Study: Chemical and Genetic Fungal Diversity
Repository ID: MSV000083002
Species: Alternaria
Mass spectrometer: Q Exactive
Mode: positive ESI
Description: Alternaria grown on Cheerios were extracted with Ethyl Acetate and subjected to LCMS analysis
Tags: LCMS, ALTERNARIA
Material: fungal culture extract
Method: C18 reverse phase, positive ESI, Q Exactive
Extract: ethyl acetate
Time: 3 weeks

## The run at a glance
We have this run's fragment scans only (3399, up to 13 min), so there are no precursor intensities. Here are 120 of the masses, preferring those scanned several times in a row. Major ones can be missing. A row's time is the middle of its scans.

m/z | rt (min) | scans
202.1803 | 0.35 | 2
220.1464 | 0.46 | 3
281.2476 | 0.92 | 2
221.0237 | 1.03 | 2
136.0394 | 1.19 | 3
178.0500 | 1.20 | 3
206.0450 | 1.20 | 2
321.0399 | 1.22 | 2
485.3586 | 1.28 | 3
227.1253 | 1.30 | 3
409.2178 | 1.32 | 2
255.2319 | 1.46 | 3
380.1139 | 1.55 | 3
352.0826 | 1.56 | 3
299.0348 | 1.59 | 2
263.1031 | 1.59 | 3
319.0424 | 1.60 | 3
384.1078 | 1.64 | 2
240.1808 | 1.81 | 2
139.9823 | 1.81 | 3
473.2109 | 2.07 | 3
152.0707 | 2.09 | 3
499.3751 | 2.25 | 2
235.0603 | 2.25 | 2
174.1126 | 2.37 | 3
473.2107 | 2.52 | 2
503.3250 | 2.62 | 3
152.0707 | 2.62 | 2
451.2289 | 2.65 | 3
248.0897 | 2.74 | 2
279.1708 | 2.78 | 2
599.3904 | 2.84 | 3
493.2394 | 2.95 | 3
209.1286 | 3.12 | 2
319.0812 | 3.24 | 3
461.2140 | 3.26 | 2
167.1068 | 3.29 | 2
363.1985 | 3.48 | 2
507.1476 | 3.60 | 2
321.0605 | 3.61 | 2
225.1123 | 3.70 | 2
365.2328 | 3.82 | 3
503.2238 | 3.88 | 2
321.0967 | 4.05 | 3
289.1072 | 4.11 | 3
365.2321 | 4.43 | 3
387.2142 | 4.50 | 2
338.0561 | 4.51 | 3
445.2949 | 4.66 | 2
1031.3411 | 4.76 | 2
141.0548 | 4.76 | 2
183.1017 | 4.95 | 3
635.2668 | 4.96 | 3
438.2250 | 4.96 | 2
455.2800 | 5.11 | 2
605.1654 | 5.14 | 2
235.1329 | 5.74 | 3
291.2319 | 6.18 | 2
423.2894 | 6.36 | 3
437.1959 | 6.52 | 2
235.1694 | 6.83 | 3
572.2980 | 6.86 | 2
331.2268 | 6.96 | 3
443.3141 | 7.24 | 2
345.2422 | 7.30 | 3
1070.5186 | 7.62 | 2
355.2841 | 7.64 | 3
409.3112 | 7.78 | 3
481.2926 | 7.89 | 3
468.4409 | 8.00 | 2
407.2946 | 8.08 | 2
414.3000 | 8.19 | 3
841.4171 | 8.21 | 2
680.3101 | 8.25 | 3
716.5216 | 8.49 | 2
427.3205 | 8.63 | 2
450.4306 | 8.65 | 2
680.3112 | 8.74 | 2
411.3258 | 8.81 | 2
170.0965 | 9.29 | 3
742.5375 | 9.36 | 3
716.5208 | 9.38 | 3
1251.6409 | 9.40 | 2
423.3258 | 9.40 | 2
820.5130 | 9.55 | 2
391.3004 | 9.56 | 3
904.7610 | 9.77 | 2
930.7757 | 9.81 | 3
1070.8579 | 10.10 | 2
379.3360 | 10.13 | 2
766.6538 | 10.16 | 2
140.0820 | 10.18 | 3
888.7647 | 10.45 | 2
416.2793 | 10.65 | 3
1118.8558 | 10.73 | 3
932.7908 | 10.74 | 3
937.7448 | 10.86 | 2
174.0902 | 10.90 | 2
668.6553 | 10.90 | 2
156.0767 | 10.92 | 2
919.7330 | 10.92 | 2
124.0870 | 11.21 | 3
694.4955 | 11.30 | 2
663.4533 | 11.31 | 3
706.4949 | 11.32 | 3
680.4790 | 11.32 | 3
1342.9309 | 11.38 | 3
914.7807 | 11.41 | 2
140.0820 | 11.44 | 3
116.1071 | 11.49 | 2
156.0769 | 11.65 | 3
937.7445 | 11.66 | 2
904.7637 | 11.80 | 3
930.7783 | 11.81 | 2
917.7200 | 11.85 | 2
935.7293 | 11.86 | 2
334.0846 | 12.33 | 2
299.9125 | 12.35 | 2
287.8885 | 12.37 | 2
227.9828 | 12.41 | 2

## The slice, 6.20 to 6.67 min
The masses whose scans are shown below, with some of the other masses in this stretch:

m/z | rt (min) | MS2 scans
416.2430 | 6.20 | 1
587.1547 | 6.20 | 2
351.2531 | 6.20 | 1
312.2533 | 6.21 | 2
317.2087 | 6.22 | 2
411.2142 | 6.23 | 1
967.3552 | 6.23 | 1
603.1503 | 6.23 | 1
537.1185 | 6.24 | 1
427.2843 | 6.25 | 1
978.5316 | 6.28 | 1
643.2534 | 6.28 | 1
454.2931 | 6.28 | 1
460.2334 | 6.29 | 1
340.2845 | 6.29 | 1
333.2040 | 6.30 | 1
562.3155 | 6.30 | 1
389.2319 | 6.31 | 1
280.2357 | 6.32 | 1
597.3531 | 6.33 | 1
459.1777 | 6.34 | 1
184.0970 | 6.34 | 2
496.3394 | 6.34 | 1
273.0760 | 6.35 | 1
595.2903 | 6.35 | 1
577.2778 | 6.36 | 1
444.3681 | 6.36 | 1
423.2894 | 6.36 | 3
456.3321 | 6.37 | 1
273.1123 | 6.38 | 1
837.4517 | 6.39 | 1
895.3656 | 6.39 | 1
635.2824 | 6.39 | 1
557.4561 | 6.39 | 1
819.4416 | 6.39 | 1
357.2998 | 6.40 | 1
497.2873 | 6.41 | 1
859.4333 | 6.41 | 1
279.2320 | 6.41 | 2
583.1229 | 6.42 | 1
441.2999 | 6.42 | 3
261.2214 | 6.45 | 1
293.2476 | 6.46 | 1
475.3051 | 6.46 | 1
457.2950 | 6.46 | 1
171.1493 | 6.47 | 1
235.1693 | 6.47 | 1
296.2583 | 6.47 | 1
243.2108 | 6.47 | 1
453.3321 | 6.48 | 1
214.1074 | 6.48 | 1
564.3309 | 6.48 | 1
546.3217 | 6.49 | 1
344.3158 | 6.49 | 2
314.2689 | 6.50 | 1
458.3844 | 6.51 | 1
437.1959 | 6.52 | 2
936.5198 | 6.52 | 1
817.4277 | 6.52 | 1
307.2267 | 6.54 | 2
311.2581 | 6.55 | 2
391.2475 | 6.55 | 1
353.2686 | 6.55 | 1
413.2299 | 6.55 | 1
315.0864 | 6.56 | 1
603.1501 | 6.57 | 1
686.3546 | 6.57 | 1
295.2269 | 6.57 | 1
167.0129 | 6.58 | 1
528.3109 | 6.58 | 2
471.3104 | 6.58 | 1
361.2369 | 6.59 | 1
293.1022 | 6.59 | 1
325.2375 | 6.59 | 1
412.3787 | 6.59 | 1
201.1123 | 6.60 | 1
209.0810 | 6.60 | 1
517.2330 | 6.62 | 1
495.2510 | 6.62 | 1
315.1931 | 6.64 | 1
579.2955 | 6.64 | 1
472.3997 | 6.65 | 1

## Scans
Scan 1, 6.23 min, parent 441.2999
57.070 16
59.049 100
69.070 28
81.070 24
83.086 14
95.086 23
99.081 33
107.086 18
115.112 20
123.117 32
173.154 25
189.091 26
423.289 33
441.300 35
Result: The ion is C28H41O4+. Estimated probability 0.93.
Fragment ions:
  57.070 C4H9+
  59.049 C3H7O+
  69.070 C5H9+
  81.070 C6H9+
  83.086 C6H11+
  95.086 C7H11+
  99.081 C6H11O+
  107.086 C8H11+
  115.112 C7H15O+
  123.117 C9H15+
  173.154 C10H21O2+
  189.091 C12H13O2+
  423.289 C28H39O3+
  441.300 precursor

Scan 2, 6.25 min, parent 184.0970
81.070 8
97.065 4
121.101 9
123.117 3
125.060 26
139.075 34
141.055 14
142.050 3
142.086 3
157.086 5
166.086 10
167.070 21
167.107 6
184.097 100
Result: Ion C9H14NO3+, likely [M+H]+ of C9H13NO3; structure open. Estimated probability 0.93.
Fragment ions:
  81.070 C6H9+
  97.065 C6H9O+
  125.060 C7H9O2+
  139.075 C8H11O2+
  141.055 C7H9O3+
  142.050 C6H8NO3+
  142.086 C7H12NO2+
  157.086 C8H13O3+
  166.086 C9H12NO2+
  167.070 C9H11O3+
  184.097 precursor
Ranked candidates for C9H13NO3 [M+H]+:
  3-Aipta, CC(=O)C1=C(O)C(C(C)C)NC1=O 0.20
  something else 0.80

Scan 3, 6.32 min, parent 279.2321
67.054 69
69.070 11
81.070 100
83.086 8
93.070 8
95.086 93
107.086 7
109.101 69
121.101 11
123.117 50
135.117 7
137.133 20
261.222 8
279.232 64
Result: The ion is C18H31O2+. Estimated probability 1.00. Class: Fatty Acyls.
Fragment ions:
  67.054 C5H7+
  69.070 C5H9+
  81.070 C6H9+
  83.086 C6H11+
  93.070 C7H9+
  95.086 C7H11+
  107.086 C8H11+
  109.101 C8H13+
  121.101 C9H13+
  123.117 C9H15+
  135.117 C10H15+
  137.133 C10H17+
  261.222 C18H29O+
  279.232 precursor

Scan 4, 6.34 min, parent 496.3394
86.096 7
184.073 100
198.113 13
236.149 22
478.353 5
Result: The ion is C24H51NO7P+. Estimated probability 1.00. Class: Glycerophospholipids.
Fragment ions:
  86.096 C5H12N+
  184.073 C5H15NO4P+
  198.113 C10H16NO3+

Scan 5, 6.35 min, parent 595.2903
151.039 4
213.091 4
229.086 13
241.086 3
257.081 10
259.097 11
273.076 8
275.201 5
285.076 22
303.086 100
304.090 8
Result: The ion is C34H43O9+. Estimated probability 0.96.
Fragment ions:
  229.086 C14H13O3+
  257.081 C15H13O4+
  259.097 C15H15O4+
  273.076 C15H13O5+
  275.201 C18H27O2+
  285.076 C16H13O5+
  303.086 C16H15O6+

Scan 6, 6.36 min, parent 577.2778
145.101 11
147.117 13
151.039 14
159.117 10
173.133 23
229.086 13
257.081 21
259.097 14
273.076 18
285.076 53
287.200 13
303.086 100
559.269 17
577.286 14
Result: The ion is C34H41O8+. Estimated probability 0.95.
Fragment ions:
  145.101 C11H13+
  147.117 C11H15+
  151.039 C8H7O3+
  159.117 C12H15+
  173.133 C13H17+
  229.086 C14H13O3+
  257.081 C15H13O4+
  259.097 C15H15O4+
  273.076 C15H13O5+
  285.076 C16H13O5+
  287.200 C19H27O2+
  303.086 C16H15O6+
  559.269 C34H39O7+
  577.286 precursor

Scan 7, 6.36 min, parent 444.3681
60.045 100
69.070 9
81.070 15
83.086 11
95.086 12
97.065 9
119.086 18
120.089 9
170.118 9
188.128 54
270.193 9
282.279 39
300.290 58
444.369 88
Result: The ion is C25H50NO5+. Estimated probability 0.94.
Fragment ions:
  60.045 C2H6NO+
  69.070 C5H9+
  81.070 C6H9+
  83.086 C6H11+
  95.086 C7H11+
  97.065 C6H9O+
  119.086 C9H11+
  170.118 C9H16NO2+
  188.128 C9H18NO3+
  282.279 C18H36NO+
  300.290 C18H38NO2+
  444.369 precursor

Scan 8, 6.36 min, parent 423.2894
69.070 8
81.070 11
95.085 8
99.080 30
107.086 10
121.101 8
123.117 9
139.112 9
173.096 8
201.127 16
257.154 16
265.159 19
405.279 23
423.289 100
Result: The ion is C28H39O3+. Estimated probability 0.98. Class: Steroids and steroid derivatives.
Fragment ions:
  69.070 C5H9+
  81.070 C6H9+
  95.085 C7H11+
  99.080 C6H11O+
  107.086 C8H11+
  121.101 C9H13+
  123.117 C9H15+
  139.112 C9H15O+
  173.096 C12H13O+
  201.127 C14H17O+
  257.154 C17H21O2+
  265.159 C19H21O+
  405.279 C28H37O2+
  423.289 precursor

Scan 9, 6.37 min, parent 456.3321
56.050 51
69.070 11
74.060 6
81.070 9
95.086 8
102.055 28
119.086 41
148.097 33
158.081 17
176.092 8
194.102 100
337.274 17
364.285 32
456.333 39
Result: Ion C25H46NO6+, likely [M+H]+ of C25H45NO6; structure open. Estimated probability 0.95.
Fragment ions:
  56.050 C3H6N+
  69.070 C5H9+
  74.060 C3H8NO+
  81.070 C6H9+
  95.086 C7H11+
  102.055 C4H8NO2+
  119.086 C9H11+
  148.097 C6H14NO3+
  158.081 C7H12NO3+
  176.092 C7H14NO4+
  194.102 C7H16NO5+
  337.274 C21H37O3+
  364.285 C22H38NO3+
  456.333 precursor

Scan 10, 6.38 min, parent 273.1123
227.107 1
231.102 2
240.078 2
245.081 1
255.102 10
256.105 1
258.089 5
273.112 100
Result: Ion C16H17O4+, likely [M+H]+ of C16H16O4; structure open. Estimated probability 0.84.
Fragment ions:
  227.107 C15H15O2+
  231.102 C14H15O3+
  240.078 C15H12O3+•
  245.081 C14H13O4+
  255.102 C16H15O3+
  258.089 C15H14O4+•
  273.112 precursor
Ranked candidates for C16H16O4 [M+H]+:
  COc1ccc2c(c1)C(=O)C1=C(C2=O)C(C)(C)C(C)O1 0.12
  Trypethelone, Cc1cc(O)cc2c1C1=C(C(=O)C2=O)C(C)(C)C(C)O1 0.06
  COC1=CC(=O)c2c(c(C)c3c(C)coc3c2O)C1C 0.05
  something else 0.77

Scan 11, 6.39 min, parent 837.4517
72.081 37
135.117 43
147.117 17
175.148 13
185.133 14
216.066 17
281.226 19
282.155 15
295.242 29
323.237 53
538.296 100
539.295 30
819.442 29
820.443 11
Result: Mass differences fit H2O to 819.442. Small ions: 147.117 C11H15+, 135.117 C10H15+, 72.081 C4H10N+.

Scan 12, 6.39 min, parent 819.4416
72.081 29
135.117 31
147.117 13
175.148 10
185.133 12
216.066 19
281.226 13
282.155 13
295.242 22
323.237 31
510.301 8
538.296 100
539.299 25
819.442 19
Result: Small ions: 147.117 C11H15+, 135.117 C10H15+, 72.081 C4H10N+.

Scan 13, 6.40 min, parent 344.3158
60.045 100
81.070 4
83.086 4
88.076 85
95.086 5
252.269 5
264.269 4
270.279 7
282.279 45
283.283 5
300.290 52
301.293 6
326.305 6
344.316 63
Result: Ion C20H42NO3+, likely [M+H]+ of C20H41NO3; structure open. Estimated probability 0.70.
Fragment ions:
  60.045 C2H6NO+
  88.076 C4H10NO+
  95.086 C7H11+
  252.269 C17H34N+
  264.269 C18H34N+
  270.279 C17H36NO+
  282.279 C18H36NO+
  300.290 C18H38NO2+
  326.305 C20H40NO2+
  344.316 precursor
Ranked candidates for C20H41NO3 [M+H]+:
  4-(hydroxymethyl)-2-methyl-6-tetradecyl-1,3-oxazinan-5-ol, CCCCCCCCCCCCCCC1OC(C)NC(CO)C1O 0.39
  something else 0.61

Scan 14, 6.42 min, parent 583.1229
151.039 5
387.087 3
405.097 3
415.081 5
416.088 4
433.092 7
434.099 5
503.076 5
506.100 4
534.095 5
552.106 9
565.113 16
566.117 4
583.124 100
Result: Best ion formula, uncertain: C32H23O11+. Estimated probability 0.60.
Fragment ions:
  151.039 C8H7O3+
  387.087 C23H15O6+
  405.097 C23H17O7+
  415.081 C24H15O7+
  416.088 C24H16O7+•
  433.092 C24H17O8+
  434.099 C24H18O8+•
  506.100 C30H18O8+•
  534.095 C31H18O9+•
  552.106 C31H20O10+•
  565.113 C32H21O10+
  583.124 precursor

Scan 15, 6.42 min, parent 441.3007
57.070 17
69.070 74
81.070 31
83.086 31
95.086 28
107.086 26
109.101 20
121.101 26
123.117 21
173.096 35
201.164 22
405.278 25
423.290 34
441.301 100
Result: The ion is C28H41O4+. Estimated probability 0.99.
Fragment ions:
  57.070 C4H9+
  69.070 C5H9+
  81.070 C6H9+
  83.086 C6H11+
  95.086 C7H11+
  107.086 C8H11+
  109.101 C8H13+
  121.101 C9H13+
  123.117 C9H15+
  173.096 C12H13O+
  201.164 C15H21+
  405.278 C28H37O2+
  423.290 C28H39O3+
  441.301 precursor

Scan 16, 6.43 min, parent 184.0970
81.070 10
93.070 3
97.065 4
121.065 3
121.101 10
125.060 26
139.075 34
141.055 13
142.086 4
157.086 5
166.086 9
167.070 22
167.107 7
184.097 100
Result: Ion C9H14NO3+, likely [M+H]+ of C9H13NO3; structure open. Estimated probability 0.93.
Fragment ions:
  81.070 C6H9+
  93.070 C7H9+
  97.065 C6H9O+
  121.065 C8H9O+
  125.060 C7H9O2+
  139.075 C8H11O2+
  141.055 C7H9O3+
  142.086 C7H12NO2+
  157.086 C8H13O3+
  166.086 C9H12NO2+
  167.070 C9H11O3+
  184.097 precursor
Ranked candidates for C9H13NO3 [M+H]+:
  3-Aipta, CC(=O)C1=C(O)C(C(C)C)NC1=O 0.20
  something else 0.80

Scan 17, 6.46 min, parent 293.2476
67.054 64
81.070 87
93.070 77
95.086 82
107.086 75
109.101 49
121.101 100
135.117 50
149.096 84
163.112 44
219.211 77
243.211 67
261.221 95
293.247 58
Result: The ion is C19H33O2+. Estimated probability 1.00. Class: Fatty Acyls.
Fragment ions:
  67.054 C5H7+
  81.070 C6H9+
  93.070 C7H9+
  95.086 C7H11+
  107.086 C8H11+
  109.101 C8H13+
  121.101 C9H13+
  135.117 C10H15+
  149.096 C10H13O+
  163.112 C11H15O+
  219.211 C16H27+
  243.211 C18H27+
  261.221 C18H29O+
  293.247 precursor

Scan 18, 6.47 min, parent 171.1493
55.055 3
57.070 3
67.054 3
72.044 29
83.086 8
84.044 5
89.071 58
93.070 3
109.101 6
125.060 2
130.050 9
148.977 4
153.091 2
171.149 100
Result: Ion C9H19N2O+, likely [M+H]+ of C9H18N2O; structure open. Estimated probability 0.93.
Fragment ions:
  55.055 C4H7+
  57.070 C4H9+
  67.054 C5H7+
  72.044 C3H6NO+
  83.086 C6H11+
  84.044 C4H6NO+
  89.071 C3H9N2O+
  93.070 C7H9+
  109.101 C8H13+
  171.149 precursor
Ranked candidates for C9H18N2O [M+H]+:
  3-Cyclohexyl-1,1-dimethylurea, CN(C)C(=O)NC1CCCCC1 0.14
  something else 0.86

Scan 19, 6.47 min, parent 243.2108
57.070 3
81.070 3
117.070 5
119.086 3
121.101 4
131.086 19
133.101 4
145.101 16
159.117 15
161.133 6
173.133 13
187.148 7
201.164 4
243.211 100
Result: The ion is C18H27+. Estimated probability 1.00.
Fragment ions:
  57.070 C4H9+
  81.070 C6H9+
  117.070 C9H9+
  119.086 C9H11+
  121.101 C9H13+
  131.086 C10H11+
  133.101 C10H13+
  145.101 C11H13+
  159.117 C12H15+
  161.133 C12H17+
  173.133 C13H17+
  187.148 C14H19+
  201.164 C15H21+
  243.211 precursor

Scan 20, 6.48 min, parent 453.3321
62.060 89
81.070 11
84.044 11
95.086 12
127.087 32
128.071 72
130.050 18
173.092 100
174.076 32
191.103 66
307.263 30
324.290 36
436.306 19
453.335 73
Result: The ion is C25H45N2O5+. Estimated probability 1.00.
Fragment ions:
  62.060 C2H8NO+
  81.070 C6H9+
  84.044 C4H6NO+
  95.086 C7H11+
  127.087 C6H11N2O+
  128.071 C6H10NO2+
  130.050 C5H8NO3+
  173.092 C7H13N2O3+
  174.076 C7H12NO4+
  191.103 C7H15N2O4+
  307.263 C20H35O2+
  324.290 C20H38NO2+
  436.306 C25H42NO5+
  453.335 precursor

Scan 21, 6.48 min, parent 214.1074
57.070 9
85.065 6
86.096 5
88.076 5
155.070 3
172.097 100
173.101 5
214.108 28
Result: The ion is C10H16NO4+. Estimated probability 1.00.
Fragment ions:
  57.070 C4H9+
  85.065 C5H9O+
  86.096 C5H12N+
  88.076 C4H10NO+
  172.097 C8H14NO3+
  214.108 precursor

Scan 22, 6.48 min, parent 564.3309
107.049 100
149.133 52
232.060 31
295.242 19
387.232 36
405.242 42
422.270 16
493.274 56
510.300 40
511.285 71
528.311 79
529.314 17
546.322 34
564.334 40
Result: Best ion formula, uncertain: C34H46NO6+. Another ion of the same compound would help confirm this. Estimated probability 0.85.
Fragment ions:
  107.049 C7H7O+
  149.133 C11H17+
  232.060 C12H10NO4+
  295.242 C22H31+
  387.232 C27H31O2+
  405.242 C27H33O3+
  422.270 C27H36NO3+
  493.274 C34H37O3+
  510.300 C34H40NO3+
  511.285 C34H39O4+
  528.311 C34H42NO4+
  546.322 C34H44NO5+
  564.334 precursor

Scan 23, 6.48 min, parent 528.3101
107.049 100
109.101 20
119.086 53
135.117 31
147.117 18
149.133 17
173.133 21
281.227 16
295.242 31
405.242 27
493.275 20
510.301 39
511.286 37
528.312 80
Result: Best ion formula, uncertain: C34H42NO4+. Estimated probability 0.58.
Fragment ions:
  107.049 C7H7O+
  109.101 C8H13+
  119.086 C9H11+
  135.117 C10H15+
  147.117 C11H15+
  149.133 C11H17+
  173.133 C13H17+
  281.227 C21H29+
  295.242 C22H31+
  405.242 C27H33O3+
  493.275 C34H37O3+
  510.301 C34H40NO3+
  528.312 precursor
Ranked candidates for C34H41NO4 [M+H]+:
  Phomapyrrolidone B, CC1=CC2(C)C(=C(C)C3C4CC(C)CC(C)C4C4Oc5ccc(cc5)CC5C(O)=NC(=O)C5C(=O)C2C43)C1C 0.38
  CC1=CC2(C)C(=C(C)C3C4CC(C)CC(C)C4C4Oc5ccc(cc5)CC5(O)C=C(C(=O)C2C43)C(O)=N5)C1C 0.09
  something else 0.53

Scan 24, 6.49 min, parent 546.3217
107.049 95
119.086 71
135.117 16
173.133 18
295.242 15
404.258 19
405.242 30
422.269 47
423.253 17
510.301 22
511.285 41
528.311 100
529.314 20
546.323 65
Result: The ion is C34H44NO5+. Estimated probability 0.98.
Fragment ions:
  107.049 C7H7O+
  119.086 C9H11+
  135.117 C10H15+
  173.133 C13H17+
  295.242 C22H31+
  404.258 C27H34NO2+
  405.242 C27H33O3+
  422.269 C27H36NO3+
  423.253 C27H35O4+
  510.301 C34H40NO3+
  511.285 C34H39O4+
  528.311 C34H42NO4+
  546.323 precursor

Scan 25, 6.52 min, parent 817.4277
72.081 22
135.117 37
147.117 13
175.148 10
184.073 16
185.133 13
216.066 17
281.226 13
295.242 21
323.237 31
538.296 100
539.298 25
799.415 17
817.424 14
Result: Small ions: 147.117 C11H15+, 135.117 C10H15+, 72.081 C4H10N+.

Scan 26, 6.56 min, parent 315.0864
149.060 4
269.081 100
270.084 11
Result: The ion is C17H15O6+. Estimated probability 0.95.
Fragment ions:
  269.081 C16H13O4+

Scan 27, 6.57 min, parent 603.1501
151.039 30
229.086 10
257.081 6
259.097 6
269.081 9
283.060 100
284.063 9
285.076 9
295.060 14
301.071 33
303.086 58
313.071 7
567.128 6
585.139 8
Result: The ion is C32H27O12+. Estimated probability 0.98.
Fragment ions:
  151.039 C8H7O3+
  229.086 C14H13O3+
  257.081 C15H13O4+
  259.097 C15H15O4+
  269.081 C16H13O4+
  283.060 C16H11O5+
  285.076 C16H13O5+
  295.060 C17H11O5+
  301.071 C16H13O6+
  303.086 C16H15O6+
  313.071 C17H13O6+
  567.128 C32H23O10+
  585.139 C32H25O11+

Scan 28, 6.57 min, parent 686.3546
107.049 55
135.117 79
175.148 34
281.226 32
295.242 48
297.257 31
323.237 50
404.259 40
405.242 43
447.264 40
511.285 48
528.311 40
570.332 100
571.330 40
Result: Small ions: 135.117 C10H15+, 107.049 C7H7O+.

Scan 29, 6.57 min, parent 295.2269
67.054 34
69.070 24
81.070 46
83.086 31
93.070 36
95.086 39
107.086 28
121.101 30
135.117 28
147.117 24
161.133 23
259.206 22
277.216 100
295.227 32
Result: The ion is C18H31O3+. Estimated probability 1.00.
Fragment ions:
  67.054 C5H7+
  69.070 C5H9+
  81.070 C6H9+
  83.086 C6H11+
  93.070 C7H9+
  95.086 C7H11+
  107.086 C8H11+
  121.101 C9H13+
  135.117 C10H15+
  147.117 C11H15+
  161.133 C12H17+
  259.206 C18H27O+
  277.216 C18H29O2+
  295.227 precursor

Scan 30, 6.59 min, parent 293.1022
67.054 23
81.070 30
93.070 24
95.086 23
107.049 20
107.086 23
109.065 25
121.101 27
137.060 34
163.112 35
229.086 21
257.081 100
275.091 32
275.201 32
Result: Ion C15H17O6+, likely [M+H]+ of C15H16O6; structure open. Estimated probability 1.00.
Fragment ions:
  67.054 C5H7+
  81.070 C6H9+
  93.070 C7H9+
  95.086 C7H11+
  107.049 C7H7O+
  107.086 C8H11+
  109.065 C7H9O+
  121.101 C9H13+
  137.060 C8H9O2+
  163.112 C11H15O+
  229.086 C14H13O3+
  257.081 C15H13O4+
  275.091 C15H15O5+
Ranked candidates for C15H16O6 [M+H]+:
  Altenuene, COc1cc(O)c2c(c1)C1=CC(O)C(O)CC1(C)OC2=O 0.21
  something else 0.79

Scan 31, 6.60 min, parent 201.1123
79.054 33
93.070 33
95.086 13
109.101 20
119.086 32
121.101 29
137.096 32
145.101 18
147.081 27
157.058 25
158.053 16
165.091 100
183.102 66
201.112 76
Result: The ion is C10H17O4+. Estimated probability 1.00.
Fragment ions:
  79.054 C6H7+
  93.070 C7H9+
  95.086 C7H11+
  109.101 C8H13+
  119.086 C9H11+
  121.101 C9H13+
  137.096 C9H13O+
  147.081 C10H11O+
  165.091 C10H13O2+
  183.102 C10H15O3+
  201.112 precursor

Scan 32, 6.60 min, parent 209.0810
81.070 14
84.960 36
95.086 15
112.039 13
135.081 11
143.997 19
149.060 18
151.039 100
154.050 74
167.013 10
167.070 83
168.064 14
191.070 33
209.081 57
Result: Ion C11H13O4+, likely [M+H]+ of C11H12O4; structure open. Estimated probability 0.94.
Fragment ions:
  81.070 C6H9+
  95.086 C7H11+
  135.081 C9H11O+
  149.060 C9H9O2+
  151.039 C8H7O3+
  167.070 C9H11O3+
  191.070 C11H11O3+
  209.081 precursor
Ranked candidates for C11H12O4 [M+H]+:
  Cc1cc(O)cc2c1C(=O)CC(C)(O)O2 (in silico) 0.06
  1-(2,4-dihydroxy-6-methylphenyl)butane-1,3-dione, CC(=O)CC(=O)c1c(C)cc(O)cc1O 0.05
  2,5-dihydroxy-2,8-dimethyl-3H-chromen-4-one, Cc1ccc(O)c2c1OC(C)(O)CC2=O 0.04
  something else 0.85

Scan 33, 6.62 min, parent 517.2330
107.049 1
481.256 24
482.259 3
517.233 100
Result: Ion C27H39ClNaO6+, likely [M+Na]+ of C27H39ClO6; structure open. Estimated probability 0.97.
Fragment ions:
  481.256 C27H38NaO6+
  517.233 precursor

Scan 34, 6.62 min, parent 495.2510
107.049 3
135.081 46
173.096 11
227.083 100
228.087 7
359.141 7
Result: Elutes with scan 33, and together they fit one molecule, C27H39ClO6, as [M+Na]+ there and [M+H]+ here. The ion is then C27H40ClO6+.
Fragment ions:
  135.081 C9H11O+
  173.096 C12H13O+
  227.083 C12H16ClO2+
Ranked candidates for C27H39ClO6 [M+H]+:
  CCCCOCCOCC(O)COc1ccc(C(C)(C)c2ccc(OCC(O)CCl)cc2)cc1 (in silico) 0.22
  something else 0.78

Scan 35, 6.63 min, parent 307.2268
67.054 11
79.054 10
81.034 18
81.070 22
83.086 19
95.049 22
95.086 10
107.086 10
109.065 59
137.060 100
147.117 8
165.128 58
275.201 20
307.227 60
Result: The ion is C19H31O3+. Estimated probability 1.00.
Fragment ions:
  67.054 C5H7+
  79.054 C6H7+
  81.034 C5H5O+
  81.070 C6H9+
  83.086 C6H11+
  95.049 C6H7O+
  95.086 C7H11+
  107.086 C8H11+
  109.065 C7H9O+
  137.060 C8H9O2+
  147.117 C11H15+
  165.128 C11H17O+
  275.201 C18H27O2+
  307.227 precursor

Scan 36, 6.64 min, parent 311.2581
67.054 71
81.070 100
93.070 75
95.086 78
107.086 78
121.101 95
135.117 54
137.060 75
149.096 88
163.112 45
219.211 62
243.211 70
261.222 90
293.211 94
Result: The ion is C19H35O3+. Estimated probability 1.00.
Fragment ions:
  67.054 C5H7+
  81.070 C6H9+
  93.070 C7H9+
  95.086 C7H11+
  107.086 C8H11+
  121.101 C9H13+
  135.117 C10H15+
  137.060 C8H9O2+
  149.096 C10H13O+
  163.112 C11H15O+
  219.211 C16H27+
  243.211 C18H27+
  261.222 C18H29O+

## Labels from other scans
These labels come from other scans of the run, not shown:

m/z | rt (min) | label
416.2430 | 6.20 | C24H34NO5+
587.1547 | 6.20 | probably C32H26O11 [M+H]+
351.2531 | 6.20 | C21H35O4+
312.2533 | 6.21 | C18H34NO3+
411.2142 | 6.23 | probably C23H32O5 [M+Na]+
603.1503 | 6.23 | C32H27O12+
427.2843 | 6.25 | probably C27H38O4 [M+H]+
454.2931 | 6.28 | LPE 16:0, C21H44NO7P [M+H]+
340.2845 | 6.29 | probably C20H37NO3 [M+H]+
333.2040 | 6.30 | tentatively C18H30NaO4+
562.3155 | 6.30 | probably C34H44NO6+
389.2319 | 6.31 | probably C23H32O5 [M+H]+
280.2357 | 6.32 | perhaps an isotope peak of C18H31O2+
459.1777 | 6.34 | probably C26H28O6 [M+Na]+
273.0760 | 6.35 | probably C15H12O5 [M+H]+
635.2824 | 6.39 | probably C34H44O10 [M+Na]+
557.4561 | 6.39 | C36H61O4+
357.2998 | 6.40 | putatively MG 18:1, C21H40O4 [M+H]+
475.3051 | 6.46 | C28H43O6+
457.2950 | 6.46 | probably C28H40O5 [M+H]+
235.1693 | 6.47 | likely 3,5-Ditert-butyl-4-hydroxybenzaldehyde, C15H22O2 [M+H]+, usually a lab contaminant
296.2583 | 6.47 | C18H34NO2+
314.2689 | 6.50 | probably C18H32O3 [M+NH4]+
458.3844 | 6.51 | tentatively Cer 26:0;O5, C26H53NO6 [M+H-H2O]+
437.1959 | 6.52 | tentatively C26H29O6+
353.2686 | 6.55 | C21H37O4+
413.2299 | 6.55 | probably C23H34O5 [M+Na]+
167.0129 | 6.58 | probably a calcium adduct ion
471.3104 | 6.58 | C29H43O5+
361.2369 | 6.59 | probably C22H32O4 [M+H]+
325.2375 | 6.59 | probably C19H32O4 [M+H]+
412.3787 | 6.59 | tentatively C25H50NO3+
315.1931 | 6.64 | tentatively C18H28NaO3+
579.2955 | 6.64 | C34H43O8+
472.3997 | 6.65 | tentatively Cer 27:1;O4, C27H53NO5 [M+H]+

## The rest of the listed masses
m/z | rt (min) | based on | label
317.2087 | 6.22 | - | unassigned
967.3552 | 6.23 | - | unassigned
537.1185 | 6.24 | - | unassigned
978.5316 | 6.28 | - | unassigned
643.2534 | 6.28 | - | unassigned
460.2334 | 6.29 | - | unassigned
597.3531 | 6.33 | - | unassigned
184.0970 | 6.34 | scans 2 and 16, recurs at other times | probably C9H13NO3 [M+H]+ (perhaps background, or a peak's tail)
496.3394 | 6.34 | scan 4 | C24H51NO7P+
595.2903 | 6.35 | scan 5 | C34H43O9+
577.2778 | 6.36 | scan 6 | C34H41O8+
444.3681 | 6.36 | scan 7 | C25H50NO5+
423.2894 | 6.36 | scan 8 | C28H39O3+
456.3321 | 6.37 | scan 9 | probably C25H45NO6 [M+H]+
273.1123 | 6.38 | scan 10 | probably C16H16O4 [M+H]+
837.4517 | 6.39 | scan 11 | unassigned
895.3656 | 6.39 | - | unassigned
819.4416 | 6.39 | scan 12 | unassigned
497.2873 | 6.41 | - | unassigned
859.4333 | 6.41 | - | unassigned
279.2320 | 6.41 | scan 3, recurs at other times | C18H31O2+ (perhaps background, or a peak's tail)
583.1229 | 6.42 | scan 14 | tentatively C32H23O11+
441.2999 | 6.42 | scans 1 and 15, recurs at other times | C28H41O4+ (perhaps background, or a peak's tail)
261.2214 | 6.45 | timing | probably [M+H-2H2O]+ of the molecule that gives 314.2689 (C18H32O3)
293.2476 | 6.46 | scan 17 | C19H33O2+
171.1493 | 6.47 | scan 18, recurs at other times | probably C9H18N2O [M+H]+ (perhaps background, or a peak's tail)
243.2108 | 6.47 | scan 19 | C18H27+
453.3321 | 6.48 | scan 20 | C25H45N2O5+
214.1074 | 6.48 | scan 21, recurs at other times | C10H16NO4+ (perhaps background, or a peak's tail)
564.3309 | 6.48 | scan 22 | tentatively C34H46NO6+
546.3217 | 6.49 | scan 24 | C34H44NO5+
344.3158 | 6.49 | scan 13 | probably C20H41NO3 [M+H]+
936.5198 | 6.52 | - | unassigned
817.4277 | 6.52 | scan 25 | unassigned
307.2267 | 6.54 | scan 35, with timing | probably [M+H-H2O]+ of the molecule that gives 325.2375 (C19H32O4)
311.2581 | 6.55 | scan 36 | C19H35O3+
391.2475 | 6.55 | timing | probably [M+H]+ of the molecule that gives 413.2299 (C23H34O5)
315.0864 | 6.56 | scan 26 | C17H15O6+
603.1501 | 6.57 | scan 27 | C32H27O12+
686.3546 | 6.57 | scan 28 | unassigned
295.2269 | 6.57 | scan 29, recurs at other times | C18H31O3+ (perhaps background, or a peak's tail)
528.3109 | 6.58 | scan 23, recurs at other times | tentatively C34H42NO4+ (perhaps background, or a peak's tail)
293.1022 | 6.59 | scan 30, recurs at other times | probably C15H16O6 [M+H]+ (perhaps background, or a peak's tail)
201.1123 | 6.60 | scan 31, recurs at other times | C10H17O4+ (perhaps background, or a peak's tail)
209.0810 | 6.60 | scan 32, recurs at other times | probably C11H12O4 [M+H]+ (perhaps background, or a peak's tail)
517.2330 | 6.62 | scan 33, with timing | probably [M+Na]+ of the molecule that gives 495.2510 (C27H39ClO6)
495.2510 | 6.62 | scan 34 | probably C27H39ClO6 [M+H]+

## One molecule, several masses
- At 6.50 min, 2 masses probably come from one molecule, C18H32O3: 314.2689 [M+NH4]+ and 261.2214 [M+H-2H2O]+.
- At 6.55 min, 2 masses probably come from one molecule, C23H34O5: 413.2299 [M+Na]+ and 391.2475 [M+H]+.
- At 6.59 min, 2 masses probably come from one molecule, C19H32O4: 325.2375 [M+H]+ and 307.2267 [M+H-H2O]+.
- At 6.62 min, 2 masses probably come from one molecule, C27H39ClO6: 495.2510 [M+H]+ and 517.2330 [M+Na]+.